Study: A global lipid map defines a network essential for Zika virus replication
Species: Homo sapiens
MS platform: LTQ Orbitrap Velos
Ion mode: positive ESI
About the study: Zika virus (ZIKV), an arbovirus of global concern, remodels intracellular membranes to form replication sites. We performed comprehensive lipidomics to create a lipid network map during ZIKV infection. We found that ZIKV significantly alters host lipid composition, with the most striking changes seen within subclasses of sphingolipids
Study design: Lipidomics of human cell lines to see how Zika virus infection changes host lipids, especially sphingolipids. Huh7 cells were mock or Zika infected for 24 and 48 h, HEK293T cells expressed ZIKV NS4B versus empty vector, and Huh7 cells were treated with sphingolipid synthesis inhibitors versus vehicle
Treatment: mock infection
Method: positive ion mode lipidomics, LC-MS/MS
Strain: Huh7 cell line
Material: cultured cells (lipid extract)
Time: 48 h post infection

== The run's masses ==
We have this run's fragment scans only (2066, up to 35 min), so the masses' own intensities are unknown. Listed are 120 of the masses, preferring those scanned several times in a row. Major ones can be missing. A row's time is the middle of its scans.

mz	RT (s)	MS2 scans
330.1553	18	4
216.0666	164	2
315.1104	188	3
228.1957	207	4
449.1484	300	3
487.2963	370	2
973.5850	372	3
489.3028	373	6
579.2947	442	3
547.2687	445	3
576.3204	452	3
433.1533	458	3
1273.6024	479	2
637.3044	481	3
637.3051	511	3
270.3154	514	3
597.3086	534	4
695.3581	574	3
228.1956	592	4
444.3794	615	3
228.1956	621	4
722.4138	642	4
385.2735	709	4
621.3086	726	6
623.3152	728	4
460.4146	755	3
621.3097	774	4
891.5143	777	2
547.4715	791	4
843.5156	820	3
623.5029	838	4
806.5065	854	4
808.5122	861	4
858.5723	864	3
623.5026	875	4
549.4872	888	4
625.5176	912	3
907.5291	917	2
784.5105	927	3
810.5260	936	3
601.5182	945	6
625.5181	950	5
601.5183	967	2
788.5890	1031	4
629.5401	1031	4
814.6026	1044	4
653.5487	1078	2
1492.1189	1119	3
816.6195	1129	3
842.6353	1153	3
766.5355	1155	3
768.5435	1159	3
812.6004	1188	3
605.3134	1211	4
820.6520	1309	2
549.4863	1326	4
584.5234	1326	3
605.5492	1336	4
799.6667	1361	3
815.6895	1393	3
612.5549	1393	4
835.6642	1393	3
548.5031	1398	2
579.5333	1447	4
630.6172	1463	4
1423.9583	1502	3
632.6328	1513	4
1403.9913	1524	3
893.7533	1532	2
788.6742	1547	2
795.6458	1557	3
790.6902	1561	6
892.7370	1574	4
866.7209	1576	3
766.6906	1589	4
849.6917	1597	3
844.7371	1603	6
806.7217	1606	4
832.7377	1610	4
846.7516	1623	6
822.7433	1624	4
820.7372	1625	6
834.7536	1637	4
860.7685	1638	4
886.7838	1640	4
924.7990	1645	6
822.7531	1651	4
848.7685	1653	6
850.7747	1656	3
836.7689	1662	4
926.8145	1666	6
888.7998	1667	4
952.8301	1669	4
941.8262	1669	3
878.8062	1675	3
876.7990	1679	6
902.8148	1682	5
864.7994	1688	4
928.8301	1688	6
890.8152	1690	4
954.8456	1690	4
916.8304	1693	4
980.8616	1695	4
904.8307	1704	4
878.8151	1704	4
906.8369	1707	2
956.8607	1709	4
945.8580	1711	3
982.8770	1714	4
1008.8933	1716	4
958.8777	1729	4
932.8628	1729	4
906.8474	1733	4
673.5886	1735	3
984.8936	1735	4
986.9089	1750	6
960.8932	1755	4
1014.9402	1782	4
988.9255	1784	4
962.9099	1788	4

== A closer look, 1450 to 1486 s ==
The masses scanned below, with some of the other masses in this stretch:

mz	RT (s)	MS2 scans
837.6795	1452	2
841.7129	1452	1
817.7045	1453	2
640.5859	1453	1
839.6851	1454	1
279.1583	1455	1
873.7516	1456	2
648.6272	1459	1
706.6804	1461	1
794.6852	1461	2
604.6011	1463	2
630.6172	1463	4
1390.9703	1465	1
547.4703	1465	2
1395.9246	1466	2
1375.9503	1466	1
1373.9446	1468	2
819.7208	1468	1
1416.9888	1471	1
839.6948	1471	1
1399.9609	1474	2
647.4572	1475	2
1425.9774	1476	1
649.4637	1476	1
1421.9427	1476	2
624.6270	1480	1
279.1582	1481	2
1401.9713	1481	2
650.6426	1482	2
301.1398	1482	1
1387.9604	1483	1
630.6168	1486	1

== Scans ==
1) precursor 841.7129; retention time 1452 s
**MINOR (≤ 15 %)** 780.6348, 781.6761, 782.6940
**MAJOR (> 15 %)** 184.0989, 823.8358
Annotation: Probably SM 44:2;O2, C49H97N2O6P, as [M+H]+. A better scan would help confirm this. Estimated probability 0.76.
Fragment ions:
184.0989 C12H12N2+•

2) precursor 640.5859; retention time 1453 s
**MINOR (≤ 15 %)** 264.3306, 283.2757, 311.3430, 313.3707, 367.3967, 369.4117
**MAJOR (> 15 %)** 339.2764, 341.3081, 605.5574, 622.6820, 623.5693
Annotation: Composition C39H78NO5+; not identified further.

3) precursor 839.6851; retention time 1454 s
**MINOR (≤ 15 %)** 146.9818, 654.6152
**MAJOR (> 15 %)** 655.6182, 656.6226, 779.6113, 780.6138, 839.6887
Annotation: Tentatively the lipid SM 42:1;O2 (C47H95N2O6P, [M+Na]+). What was isolated is the M+2 isotope of that ion. Estimated probability 0.55.

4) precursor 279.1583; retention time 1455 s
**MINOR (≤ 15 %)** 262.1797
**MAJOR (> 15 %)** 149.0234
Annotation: C16H23O4+; most likely C16H22O4 as [M+H]+. No structure assigned. Estimated probability 0.88. Likely class: Benzene and substituted derivatives.
Fragment ions:
149.0234 C8H5O3+ loss of C8H18O
Chance of each structure for C16H22O4 [M+H]+:
29% Diisobutyl phthalate, CC(C)COC(=O)c1ccccc1C(=O)OCC(C)C
8% Dibutyl phthalate, CCCCOC(=O)c1ccccc1C(=O)OCCCC
5% Octyl hydrogen phthalate, CCCCCCCCOC(=O)c1ccccc1C(=O)O
58% something else

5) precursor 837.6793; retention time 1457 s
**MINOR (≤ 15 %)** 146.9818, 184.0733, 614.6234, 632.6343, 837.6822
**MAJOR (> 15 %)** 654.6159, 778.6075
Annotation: Probably SM 42:1;O2, C47H95N2O6P, as [M+Na]+. Estimated probability 0.83.
Fragment ions:
146.9818 C2H5NaO4P+
778.6075 C44H86NNaO6P+ loss of C3H9N
837.6822 C47H95N2NaO6P+ (precursor)

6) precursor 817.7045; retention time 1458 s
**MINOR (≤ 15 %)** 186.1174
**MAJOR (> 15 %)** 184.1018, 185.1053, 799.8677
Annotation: Probably SM 42:1;O2, C47H95N2O6P, as [M+H]+. What was isolated is the M+2 isotope of that ion. Estimated probability 0.77.

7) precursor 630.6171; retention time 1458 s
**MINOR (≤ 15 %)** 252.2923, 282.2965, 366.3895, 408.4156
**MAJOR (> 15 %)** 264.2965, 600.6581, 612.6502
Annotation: Composition C42H80NO2+; not identified further. A better scan would help confirm this. Some main peaks are unassigned, so the spectrum may be mixed.

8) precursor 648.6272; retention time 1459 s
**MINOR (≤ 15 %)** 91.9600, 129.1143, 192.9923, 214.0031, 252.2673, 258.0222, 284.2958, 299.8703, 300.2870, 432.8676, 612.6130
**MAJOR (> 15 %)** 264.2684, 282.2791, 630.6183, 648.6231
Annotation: ceramide; Cer 18:1;O2/24:1; C42H81NO3; [M+H]+.
Fragment ions:
252.2673 C17H34N+
264.2684 C18H34N+
282.2791 C18H36NO+
284.2958 C18H38NO+
630.6183 C42H80NO2+ loss of H2O
648.6231 C42H82NO3+ (precursor)

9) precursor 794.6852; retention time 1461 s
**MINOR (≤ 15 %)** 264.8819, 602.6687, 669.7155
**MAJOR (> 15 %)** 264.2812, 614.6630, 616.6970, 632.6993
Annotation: Composition C48H92NO7+; not identified further. A better scan would help confirm this.

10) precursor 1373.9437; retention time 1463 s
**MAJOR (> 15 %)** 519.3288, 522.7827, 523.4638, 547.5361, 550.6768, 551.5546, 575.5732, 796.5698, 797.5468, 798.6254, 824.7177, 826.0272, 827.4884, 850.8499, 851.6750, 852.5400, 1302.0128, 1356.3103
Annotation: Tentative composition C75H139O17P2+. This ion alone may not settle the call. Some main peaks are unassigned, so the spectrum may be mixed.

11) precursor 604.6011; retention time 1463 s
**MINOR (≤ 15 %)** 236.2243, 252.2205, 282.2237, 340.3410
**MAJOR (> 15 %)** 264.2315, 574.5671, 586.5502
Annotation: Composition C40H78NO2+; not identified further. A better scan would help confirm this. Some main peaks are unassigned, so the spectrum may be mixed.

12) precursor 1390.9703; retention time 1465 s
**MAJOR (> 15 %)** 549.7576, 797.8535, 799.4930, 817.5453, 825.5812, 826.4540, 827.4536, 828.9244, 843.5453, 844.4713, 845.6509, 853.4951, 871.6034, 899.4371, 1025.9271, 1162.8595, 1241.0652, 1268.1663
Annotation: Tentative composition C75H142NO17P2+. Some main peaks are unassigned, so the spectrum may be mixed.

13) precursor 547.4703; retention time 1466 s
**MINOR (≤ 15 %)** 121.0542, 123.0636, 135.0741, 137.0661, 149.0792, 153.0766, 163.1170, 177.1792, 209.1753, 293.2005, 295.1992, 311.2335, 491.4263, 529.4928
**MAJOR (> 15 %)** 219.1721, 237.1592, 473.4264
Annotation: Composition C35H63O4+; not identified further. A better scan would help confirm this. Some main peaks are unassigned, so the spectrum may be mixed.

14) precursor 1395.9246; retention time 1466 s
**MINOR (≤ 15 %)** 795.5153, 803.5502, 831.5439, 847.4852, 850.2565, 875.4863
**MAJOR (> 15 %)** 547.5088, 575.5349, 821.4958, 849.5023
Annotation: Tentative composition C75H138NaO17P2+. A better scan would help confirm this. Some main peaks are unassigned, so the spectrum may be mixed.

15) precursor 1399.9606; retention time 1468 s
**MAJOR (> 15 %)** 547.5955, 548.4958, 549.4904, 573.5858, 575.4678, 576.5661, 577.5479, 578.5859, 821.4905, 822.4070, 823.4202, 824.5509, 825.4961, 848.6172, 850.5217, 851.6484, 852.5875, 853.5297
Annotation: Tentative composition C77H141O17P2+. This ion alone may not settle the call. Some main peaks are unassigned, so the spectrum may be mixed.

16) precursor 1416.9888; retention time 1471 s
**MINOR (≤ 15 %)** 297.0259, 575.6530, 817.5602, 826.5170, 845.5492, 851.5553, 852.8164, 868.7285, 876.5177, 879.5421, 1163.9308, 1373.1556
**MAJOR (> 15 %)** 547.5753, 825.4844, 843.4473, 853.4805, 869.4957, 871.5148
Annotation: Tentative composition C77H144NO17P2+. A better scan would help confirm this. Some main peaks are unassigned, so the spectrum may be mixed.

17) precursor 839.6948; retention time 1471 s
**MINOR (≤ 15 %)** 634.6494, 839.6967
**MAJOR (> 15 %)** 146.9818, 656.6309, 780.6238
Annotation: C47H97N2NaO6P+; most likely C47H97N2O6P as [M+Na]+. No structure assigned. Estimated probability 0.76. Likely class: Sphingolipids.
Fragment ions:
146.9818 C2H5NaO4P+
634.6494 C42H84NO2+
780.6238 C44H88NNaO6P+ loss of C3H9N
839.6967 C47H97N2NaO6P+ (precursor)

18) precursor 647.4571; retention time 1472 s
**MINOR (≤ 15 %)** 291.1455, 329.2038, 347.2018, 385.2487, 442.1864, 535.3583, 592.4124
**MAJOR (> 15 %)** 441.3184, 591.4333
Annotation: Composition C42H64O3P+; not identified further. A better scan would help confirm this.

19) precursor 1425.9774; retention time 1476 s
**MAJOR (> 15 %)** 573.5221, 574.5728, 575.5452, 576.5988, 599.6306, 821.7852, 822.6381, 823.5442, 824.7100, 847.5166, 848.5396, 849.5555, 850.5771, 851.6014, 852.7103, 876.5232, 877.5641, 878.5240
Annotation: Tentative composition C77H144NaO17P2+. A better scan would help confirm this. Some main peaks are unassigned, so the spectrum may be mixed.

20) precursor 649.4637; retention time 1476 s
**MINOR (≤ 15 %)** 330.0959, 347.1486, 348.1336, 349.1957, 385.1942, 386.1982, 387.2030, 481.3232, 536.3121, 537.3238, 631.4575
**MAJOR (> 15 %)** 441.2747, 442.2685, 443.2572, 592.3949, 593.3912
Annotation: Tentative composition C42H64O3P+. What was isolated is the M+2 isotope of that ion.

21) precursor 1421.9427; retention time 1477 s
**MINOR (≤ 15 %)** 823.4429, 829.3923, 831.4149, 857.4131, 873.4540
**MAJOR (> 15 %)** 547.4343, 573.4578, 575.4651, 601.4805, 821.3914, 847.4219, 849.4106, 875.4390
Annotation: Tentative composition C77H140NaO17P2+. This ion alone may not settle the call. Some main peaks are unassigned, so the spectrum may be mixed.

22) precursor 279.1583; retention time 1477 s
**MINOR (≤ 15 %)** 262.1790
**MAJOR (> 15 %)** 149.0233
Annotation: C16H23O4+; most likely C16H22O4 as [M+H]+. No structure assigned. Estimated probability 0.99. Likely class: Benzene and substituted derivatives.
Fragment ions:
149.0233 C8H5O3+ loss of C8H18O

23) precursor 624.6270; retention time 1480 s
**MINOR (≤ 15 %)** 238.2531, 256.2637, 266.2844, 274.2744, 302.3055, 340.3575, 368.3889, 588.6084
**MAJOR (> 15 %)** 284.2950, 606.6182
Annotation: [M+H]+ of Cer 40:0;O2, C40H81NO3; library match, given at the level the spectrum supports. Only the total of carbons and double bonds is known. Class: ceramide.
Fragment ions:
238.2531 C16H32N+
256.2637 C16H34NO+
266.2844 C18H36N+
274.2744 C16H36NO2+
284.2950 C18H38NO+
302.3055 C18H40NO2+
340.3575 C22H46NO+
368.3889 C24H50NO+
588.6084 C40H78NO+ loss of 2 H2O
606.6182 C40H80NO2+ loss of H2O

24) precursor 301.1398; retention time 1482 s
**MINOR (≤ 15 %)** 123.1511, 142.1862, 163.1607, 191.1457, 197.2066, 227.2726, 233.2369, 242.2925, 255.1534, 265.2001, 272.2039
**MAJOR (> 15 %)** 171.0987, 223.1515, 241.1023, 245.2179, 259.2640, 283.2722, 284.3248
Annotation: Composition C16H22NaO4+; not identified further. This ion alone may not settle the call.

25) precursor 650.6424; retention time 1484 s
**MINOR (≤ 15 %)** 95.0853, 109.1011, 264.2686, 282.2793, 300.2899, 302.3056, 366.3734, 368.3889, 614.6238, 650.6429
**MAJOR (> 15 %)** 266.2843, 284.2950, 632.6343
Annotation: Tentatively the lipid Cer 42:1;O2 (C42H83NO3, [M+H]+). Estimated probability 0.67.
Fragment ions:
264.2686 C18H34N+
266.2843 C18H36N+
282.2793 C18H36NO+
284.2950 C18H38NO+
302.3056 C18H40NO2+
614.6238 C42H80NO+ loss of 2 H2O
632.6343 C42H82NO2+ loss of H2O
650.6429 C42H84NO3+ (precursor)

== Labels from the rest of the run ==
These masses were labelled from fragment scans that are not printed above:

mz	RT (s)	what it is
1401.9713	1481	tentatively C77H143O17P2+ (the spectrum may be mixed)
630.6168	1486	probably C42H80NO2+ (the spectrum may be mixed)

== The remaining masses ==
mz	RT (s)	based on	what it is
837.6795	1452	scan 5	likely SM 42:1;O2, C47H95N2O6P [M+Na]+
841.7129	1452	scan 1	likely SM 44:2;O2, C49H97N2O6P [M+H]+
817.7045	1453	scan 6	perhaps an isotope peak of C47H96N2O6P+
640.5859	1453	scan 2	probably C39H78NO5+
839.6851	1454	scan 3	perhaps an isotope peak of C47H95N2NaO6P+
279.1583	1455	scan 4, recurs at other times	probably C16H22O4 [M+H]+ (perhaps background, or a peak's tail)
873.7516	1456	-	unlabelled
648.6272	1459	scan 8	Cer 18:1;O2/24:1, C42H81NO3 [M+H]+
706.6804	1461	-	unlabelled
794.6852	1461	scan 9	probably C48H92NO7+
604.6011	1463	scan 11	probably C40H78NO2+ (the spectrum may be mixed)
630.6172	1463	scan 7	probably C42H80NO2+ (the spectrum may be mixed)
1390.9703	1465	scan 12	tentatively C75H142NO17P2+ (the spectrum may be mixed)
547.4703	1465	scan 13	probably C35H63O4+ (the spectrum may be mixed)
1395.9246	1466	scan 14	tentatively C75H138NaO17P2+ (the spectrum may be mixed)
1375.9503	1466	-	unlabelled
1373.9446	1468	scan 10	tentatively C75H139O17P2+ (the spectrum may be mixed)
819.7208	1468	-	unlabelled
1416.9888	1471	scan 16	tentatively C77H144NO17P2+ (the spectrum may be mixed)
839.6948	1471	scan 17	probably C47H97N2O6P [M+Na]+
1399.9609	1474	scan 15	tentatively C77H141O17P2+ (the spectrum may be mixed)
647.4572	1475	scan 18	probably C42H64O3P+
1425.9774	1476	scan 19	tentatively C77H144NaO17P2+ (the spectrum may be mixed)
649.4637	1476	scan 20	perhaps an isotope peak of C42H64O3P+
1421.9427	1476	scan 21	tentatively C77H140NaO17P2+ (the spectrum may be mixed)
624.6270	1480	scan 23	putatively Cer 40:0;O2, C40H81NO3 [M+H]+
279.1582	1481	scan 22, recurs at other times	probably C16H22O4 [M+H]+ (perhaps background, or a peak's tail)
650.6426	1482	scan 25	tentatively Cer 42:1;O2, C42H83NO3 [M+H]+
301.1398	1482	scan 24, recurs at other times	probably C16H22NaO4+ (perhaps background, or a peak's tail)
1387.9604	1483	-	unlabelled